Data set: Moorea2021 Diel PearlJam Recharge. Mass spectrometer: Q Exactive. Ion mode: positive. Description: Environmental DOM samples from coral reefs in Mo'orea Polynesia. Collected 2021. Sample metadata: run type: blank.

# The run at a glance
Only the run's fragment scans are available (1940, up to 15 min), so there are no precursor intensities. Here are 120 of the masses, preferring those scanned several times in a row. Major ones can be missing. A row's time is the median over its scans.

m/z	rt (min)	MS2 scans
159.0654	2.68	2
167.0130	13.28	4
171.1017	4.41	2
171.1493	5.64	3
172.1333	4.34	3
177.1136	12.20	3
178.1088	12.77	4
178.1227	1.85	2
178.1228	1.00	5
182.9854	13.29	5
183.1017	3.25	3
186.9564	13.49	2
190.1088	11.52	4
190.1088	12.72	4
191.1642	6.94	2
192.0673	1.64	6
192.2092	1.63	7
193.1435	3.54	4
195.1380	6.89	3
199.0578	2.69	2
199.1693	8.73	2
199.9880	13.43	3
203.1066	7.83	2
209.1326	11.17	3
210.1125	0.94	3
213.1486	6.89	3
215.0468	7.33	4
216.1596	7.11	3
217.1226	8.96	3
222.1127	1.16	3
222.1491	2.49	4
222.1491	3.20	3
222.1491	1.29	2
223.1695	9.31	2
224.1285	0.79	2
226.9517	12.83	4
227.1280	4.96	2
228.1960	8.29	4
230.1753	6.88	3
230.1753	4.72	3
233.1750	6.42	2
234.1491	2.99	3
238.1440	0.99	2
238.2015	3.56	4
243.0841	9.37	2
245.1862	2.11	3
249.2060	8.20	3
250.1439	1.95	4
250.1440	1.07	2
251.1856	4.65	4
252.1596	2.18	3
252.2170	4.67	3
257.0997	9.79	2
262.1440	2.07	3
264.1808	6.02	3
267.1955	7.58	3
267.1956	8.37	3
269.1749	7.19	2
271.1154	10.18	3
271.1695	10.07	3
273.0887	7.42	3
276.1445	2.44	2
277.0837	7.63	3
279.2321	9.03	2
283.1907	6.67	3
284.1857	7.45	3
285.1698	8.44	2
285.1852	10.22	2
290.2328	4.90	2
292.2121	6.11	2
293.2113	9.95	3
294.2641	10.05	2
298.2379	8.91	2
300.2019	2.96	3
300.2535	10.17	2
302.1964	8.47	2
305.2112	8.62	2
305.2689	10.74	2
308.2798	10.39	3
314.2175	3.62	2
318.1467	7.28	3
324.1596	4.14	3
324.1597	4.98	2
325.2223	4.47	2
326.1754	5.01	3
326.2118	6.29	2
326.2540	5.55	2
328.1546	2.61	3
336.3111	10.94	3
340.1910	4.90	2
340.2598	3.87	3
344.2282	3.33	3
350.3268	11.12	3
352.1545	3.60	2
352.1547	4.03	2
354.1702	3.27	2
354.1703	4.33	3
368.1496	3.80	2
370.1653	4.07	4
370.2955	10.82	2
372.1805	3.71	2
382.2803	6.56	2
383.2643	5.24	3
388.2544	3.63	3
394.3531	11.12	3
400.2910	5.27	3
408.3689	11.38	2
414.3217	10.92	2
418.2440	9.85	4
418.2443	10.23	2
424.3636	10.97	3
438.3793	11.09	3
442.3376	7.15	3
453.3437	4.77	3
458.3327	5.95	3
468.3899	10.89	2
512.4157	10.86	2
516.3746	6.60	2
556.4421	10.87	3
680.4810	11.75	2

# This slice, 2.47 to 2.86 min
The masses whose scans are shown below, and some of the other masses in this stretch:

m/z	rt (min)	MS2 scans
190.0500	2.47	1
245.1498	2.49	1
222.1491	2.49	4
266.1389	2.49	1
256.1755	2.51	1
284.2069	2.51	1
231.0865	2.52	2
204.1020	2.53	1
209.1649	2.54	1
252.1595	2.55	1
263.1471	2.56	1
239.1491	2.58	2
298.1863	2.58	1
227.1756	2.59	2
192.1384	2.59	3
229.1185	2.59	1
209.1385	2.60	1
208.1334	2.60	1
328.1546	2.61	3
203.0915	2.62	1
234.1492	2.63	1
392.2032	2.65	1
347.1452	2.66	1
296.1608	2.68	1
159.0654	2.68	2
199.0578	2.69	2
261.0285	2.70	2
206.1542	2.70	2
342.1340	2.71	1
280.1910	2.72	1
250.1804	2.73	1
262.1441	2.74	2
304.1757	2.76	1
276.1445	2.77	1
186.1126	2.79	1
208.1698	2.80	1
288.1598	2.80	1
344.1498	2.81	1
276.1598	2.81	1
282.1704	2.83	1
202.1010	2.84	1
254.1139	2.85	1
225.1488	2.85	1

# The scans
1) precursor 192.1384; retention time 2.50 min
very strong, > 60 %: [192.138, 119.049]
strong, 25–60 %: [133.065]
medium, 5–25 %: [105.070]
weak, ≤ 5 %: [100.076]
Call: Level 3: C12H17NO | [M+H]+ | DEET or isomer | c1ccc(C)cc1C(=O)N(CC)CC. (Benzene and substituted derivatives).
Peak assignments: 100.076 = C5H10NO+ (loss of C7H8); 105.070 = C8H9+ (loss of C4H9NO); 119.049 = C8H7O+ (loss of C4H11N); 133.065 = C9H9O+ (loss of C3H9N); 192.138 = precursor

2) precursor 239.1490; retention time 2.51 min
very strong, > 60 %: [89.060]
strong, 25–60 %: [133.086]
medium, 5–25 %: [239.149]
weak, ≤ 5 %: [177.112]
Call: The ion is C10H23O6+. Confidence 1.00. Class: Organooxygen compounds. Possibly formed in the source.
Peak assignments: 89.060 = C4H9O2+ (loss of C6H14O4); 133.086 = C6H13O3+ (loss of C4H10O3); 177.112 = C8H17O4+ (loss of C2H6O2); 239.149 = precursor

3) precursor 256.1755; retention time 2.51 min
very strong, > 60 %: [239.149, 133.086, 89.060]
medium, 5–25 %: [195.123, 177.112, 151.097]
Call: [M+NH4]+ of C10H22O6: pentaethylene glycol, OCCOCCOCCOCCOCCO. Confidence 0.91. Class: Organooxygen compounds.
Peak assignments: 89.060 = C4H9O2+; 133.086 = C6H13O3+; 151.097 = C6H15O4+ (loss of C4H11NO2); 177.112 = C8H17O4+; 195.123 = C8H19O5+ (loss of C2H7NO); 239.149 = C10H23O6+ (loss of NH3)
Possible structures for C10H22O6 [M+NH4]+ (probability): pentaethylene glycol, OCCOCCOCCOCCOCCO 0.91; none of these 0.09

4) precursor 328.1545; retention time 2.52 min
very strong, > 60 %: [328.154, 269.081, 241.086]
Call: The ion is C19H22NO4+. Confidence 1.00.
Peak assignments: 241.086 = C15H13O3+ (loss of C4H9NO); 269.081 = C16H13O4+ (loss of C3H9N); 328.154 = precursor

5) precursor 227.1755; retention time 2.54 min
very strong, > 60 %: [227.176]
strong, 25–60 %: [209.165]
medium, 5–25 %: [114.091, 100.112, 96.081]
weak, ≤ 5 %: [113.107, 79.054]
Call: The ion is C12H23N2O2+. Confidence 0.99.
Peak assignments: 79.054 = C6H7+ (loss of C6H16N2O2); 96.081 = C6H10N+ (loss of C6H13NO2); 100.112 = C6H14N+ (loss of C6H9NO2); 113.107 = C6H13N2+ (loss of C6H10O2); 114.091 = C6H12NO+ (loss of C6H11NO); 209.165 = C12H21N2O+ (loss of H2O); 227.176 = precursor

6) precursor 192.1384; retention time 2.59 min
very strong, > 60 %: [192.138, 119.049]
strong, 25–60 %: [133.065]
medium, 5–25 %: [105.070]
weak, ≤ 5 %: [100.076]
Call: The ion is C12H18NO+. Confidence 1.00. Class: Benzene and substituted derivatives.
Peak assignments: 100.076 = C5H10NO+ (loss of C7H8); 105.070 = C8H9+ (loss of C4H9NO); 119.049 = C8H7O+ (loss of C4H11N); 133.065 = C9H9O+ (loss of C3H9N); 192.138 = precursor

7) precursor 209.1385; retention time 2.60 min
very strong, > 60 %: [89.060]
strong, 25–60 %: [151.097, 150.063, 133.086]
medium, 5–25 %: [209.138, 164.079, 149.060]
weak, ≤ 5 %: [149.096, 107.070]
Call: Likely formula C9H20O5 ([M+H]+, ion C9H21O5+). Confidence 0.94. Class: Organooxygen compounds.
Peak assignments: 89.060 = C4H9O2+ (loss of C5H12O3); 107.070 = C4H11O3+ (loss of C5H10O2); 133.086 = C6H13O3+ (loss of C3H8O2); 151.097 = C6H15O4+ (loss of C3H6O); 209.138 = precursor
Possible structures for C9H20O5 [M+H]+ (probability): 2-[2-[2-(2-hydroxyethoxy)ethoxy]ethoxy]propan-1-ol, CC(CO)OCCOCCOCCO (in silico) 0.16; COCCOCCOCCOCCO 0.06; none of these 0.78

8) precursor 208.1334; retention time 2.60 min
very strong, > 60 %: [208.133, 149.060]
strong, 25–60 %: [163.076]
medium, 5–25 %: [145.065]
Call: The ion is C12H18NO2+. Confidence 0.99.
Peak assignments: 145.065 = C10H9O+; 149.060 = C9H9O2+ (loss of C3H9N); 163.076 = C10H11O2+ (loss of C2H7N); 208.133 = precursor

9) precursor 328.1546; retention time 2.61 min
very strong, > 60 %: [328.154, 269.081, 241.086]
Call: The ion is C19H22NO4+. Confidence 1.00.
Peak assignments: 241.086 = C15H13O3+ (loss of C4H9NO); 269.081 = C16H13O4+ (loss of C3H9N); 328.154 = precursor

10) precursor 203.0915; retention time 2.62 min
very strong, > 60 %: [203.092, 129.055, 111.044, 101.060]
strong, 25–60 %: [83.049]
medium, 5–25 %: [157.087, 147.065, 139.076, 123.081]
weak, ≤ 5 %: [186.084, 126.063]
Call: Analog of adipic acid (O=C(O)CCCCC(=O)O); mass difference +56.0262, +C3H4O. Ion C9H15O5+, neutral C9H14O5. Treat the relationship as a lead only.
Peak assignments: 83.049 = C5H7O+ (loss of C4H8O4); 101.060 = C5H9O2+ (loss of C4H6O3); 111.044 = C6H7O2+ (loss of C3H8O3); 129.055 = C6H9O3+ (loss of C3H6O2); 139.076 = C8H11O2+ (loss of CH2O2 + H2O); 147.065 = C6H11O4+ (loss of C3H4O); 157.087 = C8H13O3+ (loss of CH2O2); 203.092 = precursor

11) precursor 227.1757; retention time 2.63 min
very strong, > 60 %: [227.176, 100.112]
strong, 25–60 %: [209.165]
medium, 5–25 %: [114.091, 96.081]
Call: The ion is C12H23N2O2+. Confidence 1.00.
Peak assignments: 96.081 = C6H10N+ (loss of C6H13NO2); 100.112 = C6H14N+ (loss of C6H9NO2); 114.091 = C6H12NO+ (loss of C6H11NO); 209.165 = C12H21N2O+ (loss of H2O); 227.176 = precursor

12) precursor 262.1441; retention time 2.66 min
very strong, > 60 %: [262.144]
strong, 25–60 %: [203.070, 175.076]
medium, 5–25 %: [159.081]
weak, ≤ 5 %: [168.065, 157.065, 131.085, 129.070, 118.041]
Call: The ion is C15H20NO3+. Confidence 0.99.
Peak assignments: 129.070 = C10H9+ (loss of C5H11NO3); 131.085 = C10H11+ (loss of C5H9NO3); 157.065 = C11H9O+ (loss of C4H11NO2); 159.081 = C11H11O+ (loss of C4H9NO2); 168.065 = C8H10NO3+ (loss of C7H10); 175.076 = C11H11O2+ (loss of C4H9NO); 203.070 = C12H11O3+ (loss of C3H9N); 262.144 = precursor

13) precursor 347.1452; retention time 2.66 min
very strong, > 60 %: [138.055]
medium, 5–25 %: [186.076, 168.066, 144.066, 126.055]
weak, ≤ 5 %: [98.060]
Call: The ion is C14H23N2O8+. Confidence 0.99. Class: Organooxygen compounds.
Peak assignments: 98.060 = C5H8NO+; 126.055 = C6H8NO2+; 138.055 = C7H8NO2+; 144.066 = C6H10NO3+; 168.066 = C8H10NO3+ (loss of C6H13NO5); 186.076 = C8H12NO4+ (loss of C6H11NO4)

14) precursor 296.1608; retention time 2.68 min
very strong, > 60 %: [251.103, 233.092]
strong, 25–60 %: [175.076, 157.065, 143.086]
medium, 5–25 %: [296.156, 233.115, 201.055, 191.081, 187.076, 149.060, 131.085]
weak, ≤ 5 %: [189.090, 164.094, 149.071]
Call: Best ion formula, uncertain: C14H22N3O4+. This ion alone may not settle the call. Confidence 0.67.
Peak assignments: 131.085 = C10H11+ (loss of C4H11N3O4); 143.086 = C11H11+ (loss of C3H11N3O4); 149.060 = C9H9O2+ (loss of C5H13N3O2); 149.071 = C8H9N2O+ (loss of C6H13NO3); 157.065 = C11H9O+; 175.076 = C11H11O2+ (loss of C3H11N3O2); 187.076 = C12H11O2+; 189.090 = C12H13O2+ (loss of C2H9N3O2); 191.081 = C10H11N2O2+ (loss of C4H11NO2); 233.092 = C12H13N2O3+; 251.103 = C12H15N2O4+ (loss of C2H7N)

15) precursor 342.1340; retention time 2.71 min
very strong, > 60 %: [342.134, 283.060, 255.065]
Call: The ion is C19H20NO5+. Confidence 0.96.
Peak assignments: 255.065 = C15H11O4+ (loss of C4H9NO); 283.060 = C16H11O5+ (loss of C3H9N); 342.134 = precursor

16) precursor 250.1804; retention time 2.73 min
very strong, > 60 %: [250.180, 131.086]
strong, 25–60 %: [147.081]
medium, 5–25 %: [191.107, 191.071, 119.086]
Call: The ion is C15H24NO2+. Confidence 0.98.
Peak assignments: 119.086 = C9H11+ (loss of C6H13NO2); 131.086 = C10H11+ (loss of C5H13NO2); 147.081 = C10H11O+ (loss of C5H13NO); 191.107 = C12H15O2+ (loss of C3H9N); 250.180 = precursor

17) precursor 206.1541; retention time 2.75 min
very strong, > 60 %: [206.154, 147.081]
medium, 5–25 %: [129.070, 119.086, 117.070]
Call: The ion is C13H20NO+. Confidence 0.99.
Peak assignments: 117.070 = C9H9+ (loss of C4H11NO); 119.086 = C9H11+ (loss of C4H9NO); 129.070 = C10H9+; 147.081 = C10H11O+ (loss of C3H9N); 206.154 = precursor

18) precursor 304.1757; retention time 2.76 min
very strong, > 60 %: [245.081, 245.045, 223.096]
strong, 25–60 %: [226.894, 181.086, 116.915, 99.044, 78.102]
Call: Best ion formula, uncertain: C14H26NO6+. This ion alone may not settle the call.

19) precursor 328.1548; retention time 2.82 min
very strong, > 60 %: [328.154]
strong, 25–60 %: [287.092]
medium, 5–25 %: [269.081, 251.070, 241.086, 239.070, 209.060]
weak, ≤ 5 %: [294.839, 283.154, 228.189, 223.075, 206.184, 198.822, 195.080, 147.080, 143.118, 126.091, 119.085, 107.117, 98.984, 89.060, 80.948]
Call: Precursor loses C3H9N to 269.081. Low-mass fragments fit 143.118 C7H15N2O+, 126.091 C7H12NO+, 89.060 C4H9O2+.

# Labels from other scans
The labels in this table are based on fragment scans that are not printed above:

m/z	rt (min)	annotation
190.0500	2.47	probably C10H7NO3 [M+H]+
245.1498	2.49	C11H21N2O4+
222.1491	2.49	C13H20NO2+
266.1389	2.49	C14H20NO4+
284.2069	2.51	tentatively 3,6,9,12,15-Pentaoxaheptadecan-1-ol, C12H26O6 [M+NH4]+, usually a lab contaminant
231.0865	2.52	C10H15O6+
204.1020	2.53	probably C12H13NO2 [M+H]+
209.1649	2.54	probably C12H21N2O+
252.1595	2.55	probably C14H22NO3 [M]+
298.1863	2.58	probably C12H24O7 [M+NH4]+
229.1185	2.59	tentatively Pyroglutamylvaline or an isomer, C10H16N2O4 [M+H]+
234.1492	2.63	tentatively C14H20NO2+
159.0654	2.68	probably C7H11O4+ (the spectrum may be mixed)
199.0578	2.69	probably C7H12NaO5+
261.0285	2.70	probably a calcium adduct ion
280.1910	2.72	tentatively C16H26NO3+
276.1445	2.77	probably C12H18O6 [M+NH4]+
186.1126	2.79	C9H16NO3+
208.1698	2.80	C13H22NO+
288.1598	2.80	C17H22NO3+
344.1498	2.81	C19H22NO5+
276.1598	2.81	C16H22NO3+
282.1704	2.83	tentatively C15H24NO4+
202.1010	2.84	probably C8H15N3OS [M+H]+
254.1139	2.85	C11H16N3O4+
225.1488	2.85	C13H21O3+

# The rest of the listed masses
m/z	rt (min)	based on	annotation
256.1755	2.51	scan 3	pentaethylene glycol, C10H22O6 [M+NH4]+, usually a lab contaminant
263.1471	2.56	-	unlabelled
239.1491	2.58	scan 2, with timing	probably [M+H]+ of the molecule that gives 256.1755 (pentaethylene glycol), usually a lab contaminant
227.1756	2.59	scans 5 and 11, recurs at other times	C12H23N2O2+ (perhaps background, or a peak's tail)
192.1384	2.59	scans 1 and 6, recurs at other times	tentatively DEET or an isomer, C12H17NO [M+H]+ (perhaps background, or a peak's tail)
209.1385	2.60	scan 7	probably C9H20O5 [M+H]+
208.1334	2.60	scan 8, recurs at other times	C12H18NO2+ (perhaps background, or a peak's tail)
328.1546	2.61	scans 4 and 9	C19H22NO4+
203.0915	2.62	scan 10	C9H15O5+
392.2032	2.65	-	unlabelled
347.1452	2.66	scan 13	C14H23N2O8+
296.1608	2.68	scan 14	tentatively C14H22N3O4+
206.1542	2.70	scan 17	C13H20NO+
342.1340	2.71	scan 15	C19H20NO5+
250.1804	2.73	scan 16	C15H24NO2+
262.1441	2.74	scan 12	C15H20NO3+
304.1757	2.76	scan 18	tentatively C14H26NO6+

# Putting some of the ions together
- At 2.51 min, 2 masses probably come from one molecule, pentaethylene glycol (C10H22O6), usually a lab contaminant: 256.1755 [M+NH4]+ and 239.1491 [M+H]+.